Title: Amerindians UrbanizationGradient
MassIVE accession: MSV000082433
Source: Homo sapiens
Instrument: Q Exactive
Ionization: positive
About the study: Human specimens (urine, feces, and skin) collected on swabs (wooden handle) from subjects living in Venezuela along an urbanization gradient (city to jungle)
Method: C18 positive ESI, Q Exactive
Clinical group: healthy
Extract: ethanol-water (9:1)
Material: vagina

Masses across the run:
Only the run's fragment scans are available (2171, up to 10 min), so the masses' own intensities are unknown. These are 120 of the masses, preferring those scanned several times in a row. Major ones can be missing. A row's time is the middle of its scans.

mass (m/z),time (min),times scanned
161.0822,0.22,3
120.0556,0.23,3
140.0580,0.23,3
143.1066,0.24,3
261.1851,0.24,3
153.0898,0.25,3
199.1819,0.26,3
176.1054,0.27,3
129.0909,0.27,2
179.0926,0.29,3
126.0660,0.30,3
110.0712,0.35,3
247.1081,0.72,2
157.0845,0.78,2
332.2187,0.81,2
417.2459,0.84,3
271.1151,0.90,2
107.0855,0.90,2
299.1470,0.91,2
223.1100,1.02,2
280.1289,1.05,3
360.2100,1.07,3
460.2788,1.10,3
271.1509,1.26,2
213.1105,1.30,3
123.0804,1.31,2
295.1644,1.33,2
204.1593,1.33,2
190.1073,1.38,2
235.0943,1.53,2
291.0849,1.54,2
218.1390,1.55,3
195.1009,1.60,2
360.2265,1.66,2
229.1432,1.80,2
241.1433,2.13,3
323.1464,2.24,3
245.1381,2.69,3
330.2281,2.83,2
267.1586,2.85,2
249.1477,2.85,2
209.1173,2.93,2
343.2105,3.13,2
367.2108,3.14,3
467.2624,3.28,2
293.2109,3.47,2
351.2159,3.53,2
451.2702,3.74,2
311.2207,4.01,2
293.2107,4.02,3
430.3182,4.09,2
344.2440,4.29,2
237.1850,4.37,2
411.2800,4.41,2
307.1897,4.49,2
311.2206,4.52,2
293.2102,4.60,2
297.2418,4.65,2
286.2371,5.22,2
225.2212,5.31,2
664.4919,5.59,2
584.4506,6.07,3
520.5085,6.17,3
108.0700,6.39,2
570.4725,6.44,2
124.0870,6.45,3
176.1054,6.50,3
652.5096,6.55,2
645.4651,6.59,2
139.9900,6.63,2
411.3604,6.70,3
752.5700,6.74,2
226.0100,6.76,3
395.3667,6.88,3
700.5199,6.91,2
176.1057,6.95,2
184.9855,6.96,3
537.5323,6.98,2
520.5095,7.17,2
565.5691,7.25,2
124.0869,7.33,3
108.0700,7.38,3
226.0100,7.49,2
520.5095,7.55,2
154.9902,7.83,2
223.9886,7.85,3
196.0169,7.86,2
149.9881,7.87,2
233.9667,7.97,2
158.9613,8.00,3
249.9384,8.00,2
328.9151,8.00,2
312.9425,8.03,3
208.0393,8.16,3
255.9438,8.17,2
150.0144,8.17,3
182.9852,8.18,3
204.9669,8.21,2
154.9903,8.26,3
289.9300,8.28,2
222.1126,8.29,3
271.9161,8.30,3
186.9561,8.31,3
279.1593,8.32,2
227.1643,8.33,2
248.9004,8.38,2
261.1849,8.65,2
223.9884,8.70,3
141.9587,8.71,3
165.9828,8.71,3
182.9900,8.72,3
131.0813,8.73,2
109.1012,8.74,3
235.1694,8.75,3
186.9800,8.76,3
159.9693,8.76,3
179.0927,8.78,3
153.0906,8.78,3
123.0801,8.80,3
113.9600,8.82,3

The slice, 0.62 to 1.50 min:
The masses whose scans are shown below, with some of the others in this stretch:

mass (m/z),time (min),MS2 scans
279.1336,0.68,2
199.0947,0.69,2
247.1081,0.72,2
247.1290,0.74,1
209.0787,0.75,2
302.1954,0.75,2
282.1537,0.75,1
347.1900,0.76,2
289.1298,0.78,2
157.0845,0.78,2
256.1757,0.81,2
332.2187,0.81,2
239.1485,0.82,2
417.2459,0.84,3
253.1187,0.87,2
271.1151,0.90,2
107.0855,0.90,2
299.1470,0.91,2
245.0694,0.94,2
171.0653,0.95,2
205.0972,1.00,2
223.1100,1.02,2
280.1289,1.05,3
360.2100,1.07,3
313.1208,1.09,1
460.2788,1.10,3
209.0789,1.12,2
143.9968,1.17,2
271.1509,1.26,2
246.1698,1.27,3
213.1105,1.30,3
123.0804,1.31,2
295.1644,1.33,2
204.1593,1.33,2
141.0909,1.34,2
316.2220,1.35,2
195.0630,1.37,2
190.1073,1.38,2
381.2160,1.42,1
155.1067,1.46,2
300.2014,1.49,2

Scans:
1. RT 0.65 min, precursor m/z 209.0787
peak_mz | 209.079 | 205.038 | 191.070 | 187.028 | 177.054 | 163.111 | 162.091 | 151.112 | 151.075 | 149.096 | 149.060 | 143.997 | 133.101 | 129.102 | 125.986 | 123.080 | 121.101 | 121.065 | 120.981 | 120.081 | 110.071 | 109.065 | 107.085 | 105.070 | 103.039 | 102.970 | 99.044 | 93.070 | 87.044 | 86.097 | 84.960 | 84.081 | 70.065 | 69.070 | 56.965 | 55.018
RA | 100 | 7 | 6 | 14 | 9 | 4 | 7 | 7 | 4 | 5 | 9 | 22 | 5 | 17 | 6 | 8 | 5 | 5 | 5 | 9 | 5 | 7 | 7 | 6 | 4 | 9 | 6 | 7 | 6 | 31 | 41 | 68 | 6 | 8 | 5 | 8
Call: By mass alone: 110.071 C5H8N3+, 107.085 C8H11+, 103.039 C4H7O3+, 93.070 C7H9+, 87.044 C4H7O2+, 70.065 C4H8N+, 69.070 C5H9+, 55.018 C3H3O+.

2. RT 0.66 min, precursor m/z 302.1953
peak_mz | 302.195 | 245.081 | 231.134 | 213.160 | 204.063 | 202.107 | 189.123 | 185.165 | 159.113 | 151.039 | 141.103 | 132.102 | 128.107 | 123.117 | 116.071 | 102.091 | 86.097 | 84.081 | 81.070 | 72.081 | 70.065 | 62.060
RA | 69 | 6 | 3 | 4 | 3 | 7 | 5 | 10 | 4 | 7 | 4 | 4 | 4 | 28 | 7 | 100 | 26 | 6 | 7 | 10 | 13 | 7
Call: Ion formula probably C15H28NO5+.
Possible structures for C15H27NO5 [M+H]+ (probability):
  18% CC1(C)CC(OC(=O)CCC(=O)O)CC(C)(C)N1CCO
  5% CCON1C(C)(C)CC(OC(=O)CCC(=O)O)CC1(C)C
  77% none of these
Annotated peaks:
  302.195 = C15H28NO5+ (precursor)
  202.107 = C9H16NO4+
  151.039 = C8H7O3+
  123.117 = C9H15+
  116.071 = C5H10NO2+
  102.091 = C5H12NO+
  86.097 = C5H12N+
  84.081 = C5H10N+
  81.070 = C6H9+
  72.081 = C4H10N+
  70.065 = C4H8N+
  62.060 = C2H8NO+

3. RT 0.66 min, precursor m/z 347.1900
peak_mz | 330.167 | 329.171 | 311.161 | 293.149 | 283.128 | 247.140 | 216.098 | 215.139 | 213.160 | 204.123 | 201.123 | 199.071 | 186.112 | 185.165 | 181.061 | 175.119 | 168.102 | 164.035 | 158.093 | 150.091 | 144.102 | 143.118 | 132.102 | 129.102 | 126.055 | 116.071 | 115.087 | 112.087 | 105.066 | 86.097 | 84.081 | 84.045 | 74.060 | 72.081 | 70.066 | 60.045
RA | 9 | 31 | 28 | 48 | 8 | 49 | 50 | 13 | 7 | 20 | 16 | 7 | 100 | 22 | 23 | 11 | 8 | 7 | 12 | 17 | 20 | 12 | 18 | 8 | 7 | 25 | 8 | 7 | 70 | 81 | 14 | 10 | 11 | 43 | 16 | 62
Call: By mass alone: 116.071 C5H10NO2+, 115.087 C5H11N2O+, 105.066 C3H9N2O2+, 86.097 C5H12N+, 84.081 C5H10N+, 84.045 C4H6NO+, 74.060 C3H8NO+, 72.081 C4H10N+, 70.066 C4H8N+, 60.045 C2H6NO+. Commonly read as 86.097 (leucine or isoleucine immonium), 70.066 (proline immonium), though other structures fit.

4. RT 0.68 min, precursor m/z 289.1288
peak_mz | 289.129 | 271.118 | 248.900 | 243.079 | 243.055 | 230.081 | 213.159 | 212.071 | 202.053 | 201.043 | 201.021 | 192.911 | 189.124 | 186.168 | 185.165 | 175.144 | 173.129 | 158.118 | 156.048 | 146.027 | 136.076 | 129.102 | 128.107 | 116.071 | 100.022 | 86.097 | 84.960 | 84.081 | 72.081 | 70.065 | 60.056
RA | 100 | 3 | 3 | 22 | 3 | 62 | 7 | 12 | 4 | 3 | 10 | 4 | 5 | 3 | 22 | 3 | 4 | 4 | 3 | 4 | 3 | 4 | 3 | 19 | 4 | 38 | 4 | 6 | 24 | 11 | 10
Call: Tentative formulas, best first: C14H17N4O3+, score 0.18. By mass alone: 116.071 C5H10NO2+, 86.097 C5H12N+, 84.081 C5H10N+, 72.081 C4H10N+, 70.065 C4H8N+. Commonly read as 86.097 (leucine or isoleucine immonium), 70.065 (proline immonium), though other structures fit.

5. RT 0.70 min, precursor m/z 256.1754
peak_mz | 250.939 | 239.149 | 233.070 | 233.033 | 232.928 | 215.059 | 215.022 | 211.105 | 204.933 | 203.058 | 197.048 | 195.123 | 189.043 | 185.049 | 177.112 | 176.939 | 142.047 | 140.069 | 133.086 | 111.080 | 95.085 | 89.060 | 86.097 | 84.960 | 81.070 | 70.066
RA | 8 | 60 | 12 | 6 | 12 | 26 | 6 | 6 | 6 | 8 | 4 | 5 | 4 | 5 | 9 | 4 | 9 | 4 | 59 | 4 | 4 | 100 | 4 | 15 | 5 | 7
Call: [M+NH4]+ of C10H22O6; best candidate, uncertain: pentaethylene glycol, OCCOCCOCCOCCOCCO.
Possible structures for C10H22O6 [M+NH4]+ (probability):
  53% pentaethylene glycol, OCCOCCOCCOCCOCCO
  47% none of these
Annotated peaks:
  239.149 = C10H23O6+ (NH3 lost)
  195.123 = C8H19O5+ (C2H7NO lost)
  177.112 = C8H17O4+
  111.080 = C7H11O+
  95.085 = C7H11+
  89.060 = C4H9O2+
  81.070 = C6H9+

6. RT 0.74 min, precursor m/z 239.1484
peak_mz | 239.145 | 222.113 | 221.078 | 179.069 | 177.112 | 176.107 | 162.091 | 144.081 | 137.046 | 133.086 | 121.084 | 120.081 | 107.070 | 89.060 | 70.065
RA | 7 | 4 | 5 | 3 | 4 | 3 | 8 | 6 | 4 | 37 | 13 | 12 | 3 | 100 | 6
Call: Comes out with scan 5, and together they fit one molecule, C10H22O6, as [M+NH4]+ there and [M+H]+ here. Without that clue: Tentative formulas, best first: C10H23O6+, score 0.24. By mass alone: 120.081 C8H10N+, 89.060 C4H9O2+, 70.065 C4H8N+. Commonly read as 89.060 (polyethylene glycol unit), though other structures fit.

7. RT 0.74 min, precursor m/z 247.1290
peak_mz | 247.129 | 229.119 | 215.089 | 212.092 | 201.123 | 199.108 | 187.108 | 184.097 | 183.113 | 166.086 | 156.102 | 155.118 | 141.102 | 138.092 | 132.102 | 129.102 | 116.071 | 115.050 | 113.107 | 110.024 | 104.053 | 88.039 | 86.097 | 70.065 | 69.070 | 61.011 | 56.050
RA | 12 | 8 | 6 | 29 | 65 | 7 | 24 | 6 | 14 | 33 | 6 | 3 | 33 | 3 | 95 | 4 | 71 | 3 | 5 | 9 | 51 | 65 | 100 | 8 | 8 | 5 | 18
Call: [M+H]+ of C10H18N2O5; a weak lead is Asp-Ile, CCC(C)C(NC(=O)C(N)CC(=O)O)C(=O)O or something close to it.
Annotated peaks:
  247.129 = C10H19N2O5+ (precursor)
  229.119 = C10H17N2O4+ (H2O lost)
  212.092 = C10H14NO4+ (H2O + NH3 lost)
  201.123 = C9H17N2O3+ (CH2O2 lost)
  199.108 = C9H15N2O3+ (CH4O2 lost)
  187.108 = C8H15N2O3+ (C2H4O2 lost)
  184.097 = C9H14NO3+ (CH5NO2 lost)
  183.113 = C9H15N2O2+ (CH2O2 + H2O lost)
  166.086 = C9H12NO2+
  156.102 = C8H14NO2+ (C2H5NO3 lost)
  141.102 = C7H13N2O+
  132.102 = C6H14NO2+
  116.071 = C5H10NO2+
  113.107 = C6H13N2+
  110.024 = C5H4NO2+
  88.039 = C3H6NO2+
  86.097 = C5H12N+
  70.065 = C4H8N+
  69.070 = C5H9+
  56.050 = C3H6N+

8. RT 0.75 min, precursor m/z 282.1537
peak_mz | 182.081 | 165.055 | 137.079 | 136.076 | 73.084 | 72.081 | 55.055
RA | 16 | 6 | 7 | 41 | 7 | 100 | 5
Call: Tentative formulas, best first: C11H24NO7+, score 0.64. If C11H24NO7+: fragments: 182.081 C9H12NO3+, 165.055 C9H9O3+, 55.055 C4H7+.

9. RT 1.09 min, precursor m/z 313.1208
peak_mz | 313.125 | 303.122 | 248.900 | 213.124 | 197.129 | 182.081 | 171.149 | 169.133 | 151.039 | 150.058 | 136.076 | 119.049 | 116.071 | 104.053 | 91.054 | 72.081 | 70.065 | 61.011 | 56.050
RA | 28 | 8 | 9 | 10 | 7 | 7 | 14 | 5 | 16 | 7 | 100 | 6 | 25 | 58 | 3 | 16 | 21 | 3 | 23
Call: [M+H]+ of C14H20N2O4S; a weak lead is Methionyl-tyrosine, CSCCC(N)C(=O)NC(Cc1ccc(O)cc1)C(=O)O or something close to it.
Possible structures for C14H20N2O4S [M+H]+ (probability):
  19% Methionyl-tyrosine, CSCCC(N)C(=O)NC(Cc1ccc(O)cc1)C(=O)O
  7% Tyr-Met, CSCCC(NC(=O)C(N)Cc1ccc(O)cc1)C(=O)O
  4% CSCCC(N)C(=O)Oc1ccc(CC(N)C(=O)O)cc1
  70% none of these
Annotated peaks:
  313.125 = C14H21N2O4S+ (precursor)
  213.124 = C10H17N2O3+ (C4H4OS lost)
  197.129 = C10H17N2O2+
  182.081 = C9H12NO3+
  169.133 = C9H17N2O+
  151.039 = C8H7O3+
  150.058 = C5H12NO2S+
  136.076 = C8H10NO+
  119.049 = C8H7O+
  116.071 = C5H10NO2+
  104.053 = C4H10NS+
  72.081 = C4H10N+
  70.065 = C4H8N+
  56.050 = C3H6N+

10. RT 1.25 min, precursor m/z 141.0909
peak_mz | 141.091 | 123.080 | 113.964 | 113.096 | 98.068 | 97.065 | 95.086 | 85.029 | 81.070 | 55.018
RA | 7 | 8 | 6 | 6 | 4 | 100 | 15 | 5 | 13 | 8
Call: The ion is C8H13O2+.
Annotated peaks:
  141.091 = C8H13O2+ (precursor)
  113.096 = C7H13O+ (CO lost)
  97.065 = C6H9O+ (C2H4O lost)
  95.086 = C7H11+ (CH2O2 lost)
  85.029 = C4H5O2+ (C4H8 lost)
  81.070 = C6H9+ (C2H4O2 lost)
  55.018 = C3H3O+ (C5H10O lost)

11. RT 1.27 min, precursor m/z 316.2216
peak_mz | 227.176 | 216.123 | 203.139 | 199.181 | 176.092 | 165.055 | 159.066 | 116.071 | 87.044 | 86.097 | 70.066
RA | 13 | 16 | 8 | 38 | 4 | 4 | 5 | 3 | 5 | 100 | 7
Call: C15H30N3O4+; most likely C15H29N3O4 as [M+H]+. No structure assigned.
Possible structures for C15H29N3O4 [M+H]+ (probability):
  9% Ile-Ile-Ala, CCC(C)C(N)C(=O)NC(C(=O)NC(C)C(=O)O)C(C)CC
  6% Leu-Leu-Ala, CC(C)CC(N)C(=O)NC(CC(C)C)C(=O)NC(C)C(=O)O
  6% Ile-Leu-Ala, CCC(C)C(N)C(=O)NC(CC(C)C)C(=O)NC(C)C(=O)O
  5% Leu-Ile-Ala, CCC(C)C(NC(=O)C(N)CC(C)C)C(=O)NC(C)C(=O)O
  74% none of these
Annotated peaks:
  227.176 = C12H23N2O2+ (C3H7NO2 lost)
  216.123 = C10H18NO4+
  203.139 = C9H19N2O3+
  199.181 = C11H23N2O+
  165.055 = C9H9O3+
  159.066 = C7H11O4+
  87.044 = C4H7O2+
  86.097 = C5H12N+
  70.066 = C4H8N+

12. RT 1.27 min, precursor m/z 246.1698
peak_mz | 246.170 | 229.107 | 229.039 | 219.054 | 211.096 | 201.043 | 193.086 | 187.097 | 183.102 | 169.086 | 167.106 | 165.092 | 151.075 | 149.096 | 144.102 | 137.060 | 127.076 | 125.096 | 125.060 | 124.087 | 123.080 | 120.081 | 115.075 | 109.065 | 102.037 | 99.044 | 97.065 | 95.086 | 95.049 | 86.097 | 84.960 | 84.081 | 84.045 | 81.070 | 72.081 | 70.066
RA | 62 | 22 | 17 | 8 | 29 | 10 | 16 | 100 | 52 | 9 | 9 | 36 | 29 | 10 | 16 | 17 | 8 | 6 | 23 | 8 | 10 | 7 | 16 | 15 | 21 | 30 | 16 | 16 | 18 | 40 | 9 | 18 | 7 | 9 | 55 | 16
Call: The ion is C12H24NO4+.
Annotated peaks:
  246.170 = C12H24NO4+ (precursor)
  187.097 = C9H15O4+ (C3H9N lost)
  183.102 = C10H15O3+
  169.086 = C9H13O3+
  167.106 = C10H15O2+
  165.092 = C10H13O2+
  151.075 = C9H11O2+
  149.096 = C10H13O+
  144.102 = C7H14NO2+
  127.076 = C7H11O2+
  125.060 = C7H9O2+
  120.081 = C8H10N+
  115.075 = C6H11O2+
  109.065 = C7H9O+
  99.044 = C5H7O2+
  97.065 = C6H9O+
  95.086 = C7H11+
  95.049 = C6H7O+
  86.097 = C5H12N+
  84.081 = C5H10N+
  84.045 = C4H6NO+
  81.070 = C6H9+
  72.081 = C4H10N+
  70.066 = C4H8N+

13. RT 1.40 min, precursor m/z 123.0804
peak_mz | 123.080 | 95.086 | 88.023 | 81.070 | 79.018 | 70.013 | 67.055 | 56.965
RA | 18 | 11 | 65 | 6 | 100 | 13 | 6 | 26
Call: C8H11O+; most likely C8H10O as [M+H]+. No structure assigned.
Annotated peaks:
  95.086 = C7H11+ (CO lost)
  81.070 = C6H9+ (C2H2O lost)
  79.018 = C5H3O+ (C3H8 lost)
  67.055 = C5H7+ (C3H4O lost)

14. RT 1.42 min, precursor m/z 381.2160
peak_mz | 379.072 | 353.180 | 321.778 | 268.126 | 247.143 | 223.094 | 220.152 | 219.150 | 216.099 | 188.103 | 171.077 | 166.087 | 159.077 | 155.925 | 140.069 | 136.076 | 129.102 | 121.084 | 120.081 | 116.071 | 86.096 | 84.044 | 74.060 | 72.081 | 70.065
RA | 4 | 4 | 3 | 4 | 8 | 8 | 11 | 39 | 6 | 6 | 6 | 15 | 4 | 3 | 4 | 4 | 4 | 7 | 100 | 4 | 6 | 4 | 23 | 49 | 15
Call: By mass alone: 120.081 C8H10N+, 86.096 C5H12N+, 74.060 C3H8NO+, 72.081 C4H10N+, 70.065 C4H8N+. Commonly read as 120.081 (phenylalanine immonium), 70.065 (proline immonium), though other structures fit.

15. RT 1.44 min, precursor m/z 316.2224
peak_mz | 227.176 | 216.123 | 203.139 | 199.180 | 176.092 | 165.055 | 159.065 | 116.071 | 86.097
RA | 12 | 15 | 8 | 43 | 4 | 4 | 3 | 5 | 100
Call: C15H30N3O4+; most likely C15H29N3O4 as [M+H]+. No structure assigned. Likely class: Polypeptides.
Possible structures for C15H29N3O4 [M+H]+ (probability):
  9% Ile-Ile-Ala, CCC(C)C(N)C(=O)NC(C(=O)NC(C)C(=O)O)C(C)CC
  6% Leu-Leu-Ala, CC(C)CC(N)C(=O)NC(CC(C)C)C(=O)NC(C)C(=O)O
  6% Ile-Leu-Ala, CCC(C)C(N)C(=O)NC(CC(C)C)C(=O)NC(C)C(=O)O
  5% Leu-Ile-Ala, CCC(C)C(NC(=O)C(N)CC(C)C)C(=O)NC(C)C(=O)O
  74% none of these
Annotated peaks:
  227.176 = C12H23N2O2+ (C3H7NO2 lost)
  216.123 = C10H18NO4+
  203.139 = C9H19N2O3+
  199.180 = C11H23N2O+
  116.071 = C5H10NO2+
  86.097 = C5H12N+

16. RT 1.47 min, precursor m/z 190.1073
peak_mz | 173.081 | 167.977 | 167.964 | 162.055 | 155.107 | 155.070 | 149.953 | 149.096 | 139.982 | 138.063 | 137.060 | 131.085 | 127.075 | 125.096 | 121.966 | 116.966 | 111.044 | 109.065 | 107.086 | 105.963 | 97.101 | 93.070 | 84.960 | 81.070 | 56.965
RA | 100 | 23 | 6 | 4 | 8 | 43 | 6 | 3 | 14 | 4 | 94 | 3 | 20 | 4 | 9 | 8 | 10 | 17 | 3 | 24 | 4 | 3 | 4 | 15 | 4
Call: C8H16NO4+; most likely C8H12O4 as [M+NH4]+. No structure assigned.
Annotated peaks:
  173.081 = C8H13O4+ (NH3 lost)
  155.070 = C8H11O3+ (H2O + NH3 lost)
  137.060 = C8H9O2+ (2 H2O + NH3 lost)
  127.075 = C7H11O2+ (CH5NO2 lost)
  111.044 = C6H7O2+
  109.065 = C7H9O+
  81.070 = C6H9+

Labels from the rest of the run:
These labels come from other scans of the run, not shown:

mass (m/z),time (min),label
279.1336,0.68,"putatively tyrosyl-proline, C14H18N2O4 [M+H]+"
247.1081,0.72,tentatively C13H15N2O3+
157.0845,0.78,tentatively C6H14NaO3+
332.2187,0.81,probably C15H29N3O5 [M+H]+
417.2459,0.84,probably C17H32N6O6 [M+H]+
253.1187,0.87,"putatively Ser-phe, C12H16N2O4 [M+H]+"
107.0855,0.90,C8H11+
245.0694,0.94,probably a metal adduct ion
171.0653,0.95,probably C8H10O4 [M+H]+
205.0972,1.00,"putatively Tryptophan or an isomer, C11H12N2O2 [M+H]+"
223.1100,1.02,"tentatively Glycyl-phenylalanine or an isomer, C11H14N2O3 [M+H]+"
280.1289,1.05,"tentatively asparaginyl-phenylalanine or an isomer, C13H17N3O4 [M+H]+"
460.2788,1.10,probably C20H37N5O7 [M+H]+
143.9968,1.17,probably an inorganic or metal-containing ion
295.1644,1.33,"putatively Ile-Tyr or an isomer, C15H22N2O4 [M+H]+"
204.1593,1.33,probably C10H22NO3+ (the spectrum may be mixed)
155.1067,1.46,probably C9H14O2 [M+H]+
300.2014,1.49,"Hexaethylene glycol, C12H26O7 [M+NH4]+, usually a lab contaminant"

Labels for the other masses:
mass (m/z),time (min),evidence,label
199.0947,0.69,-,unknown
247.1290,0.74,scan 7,"tentatively Asp-Ile or an isomer, C10H18N2O5 [M+H]+"
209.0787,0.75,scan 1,unknown
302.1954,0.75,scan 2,tentatively C15H28NO5+
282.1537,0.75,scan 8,unknown
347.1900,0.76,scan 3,unknown
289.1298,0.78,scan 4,unknown
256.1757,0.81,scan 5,"tentatively pentaethylene glycol, C10H22O6 [M+NH4]+, usually a lab contaminant"
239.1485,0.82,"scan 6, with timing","probably [M+H]+ of the molecule that gives 256.1757 (tentatively pentaethylene glycol), usually a lab contaminant"
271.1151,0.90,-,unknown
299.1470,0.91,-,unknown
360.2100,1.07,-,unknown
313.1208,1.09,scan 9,"tentatively Methionyl-tyrosine or an isomer, C14H20N2O4S [M+H]+"
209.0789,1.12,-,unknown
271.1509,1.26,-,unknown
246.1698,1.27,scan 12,C12H24NO4+
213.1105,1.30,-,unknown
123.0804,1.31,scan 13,probably C8H10O [M+H]+
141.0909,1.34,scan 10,C8H13O2+
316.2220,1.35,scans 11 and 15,probably C15H29N3O4 [M+H]+
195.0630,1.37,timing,probably [M+Na]+ of the molecule that gives 190.1073 (C8H12O4)
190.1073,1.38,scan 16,probably C8H12O4 [M+NH4]+
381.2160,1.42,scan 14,unknown

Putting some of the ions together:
- At 0.81 min, 2 masses probably come from one molecule, tentatively pentaethylene glycol (C10H22O6), usually a lab contaminant: 256.1757 [M+NH4]+ and 239.1485 [M+H]+.
- At 1.38 min, 2 masses probably come from one molecule, C8H12O4: 190.1073 [M+NH4]+ and 195.0630 [M+Na]+.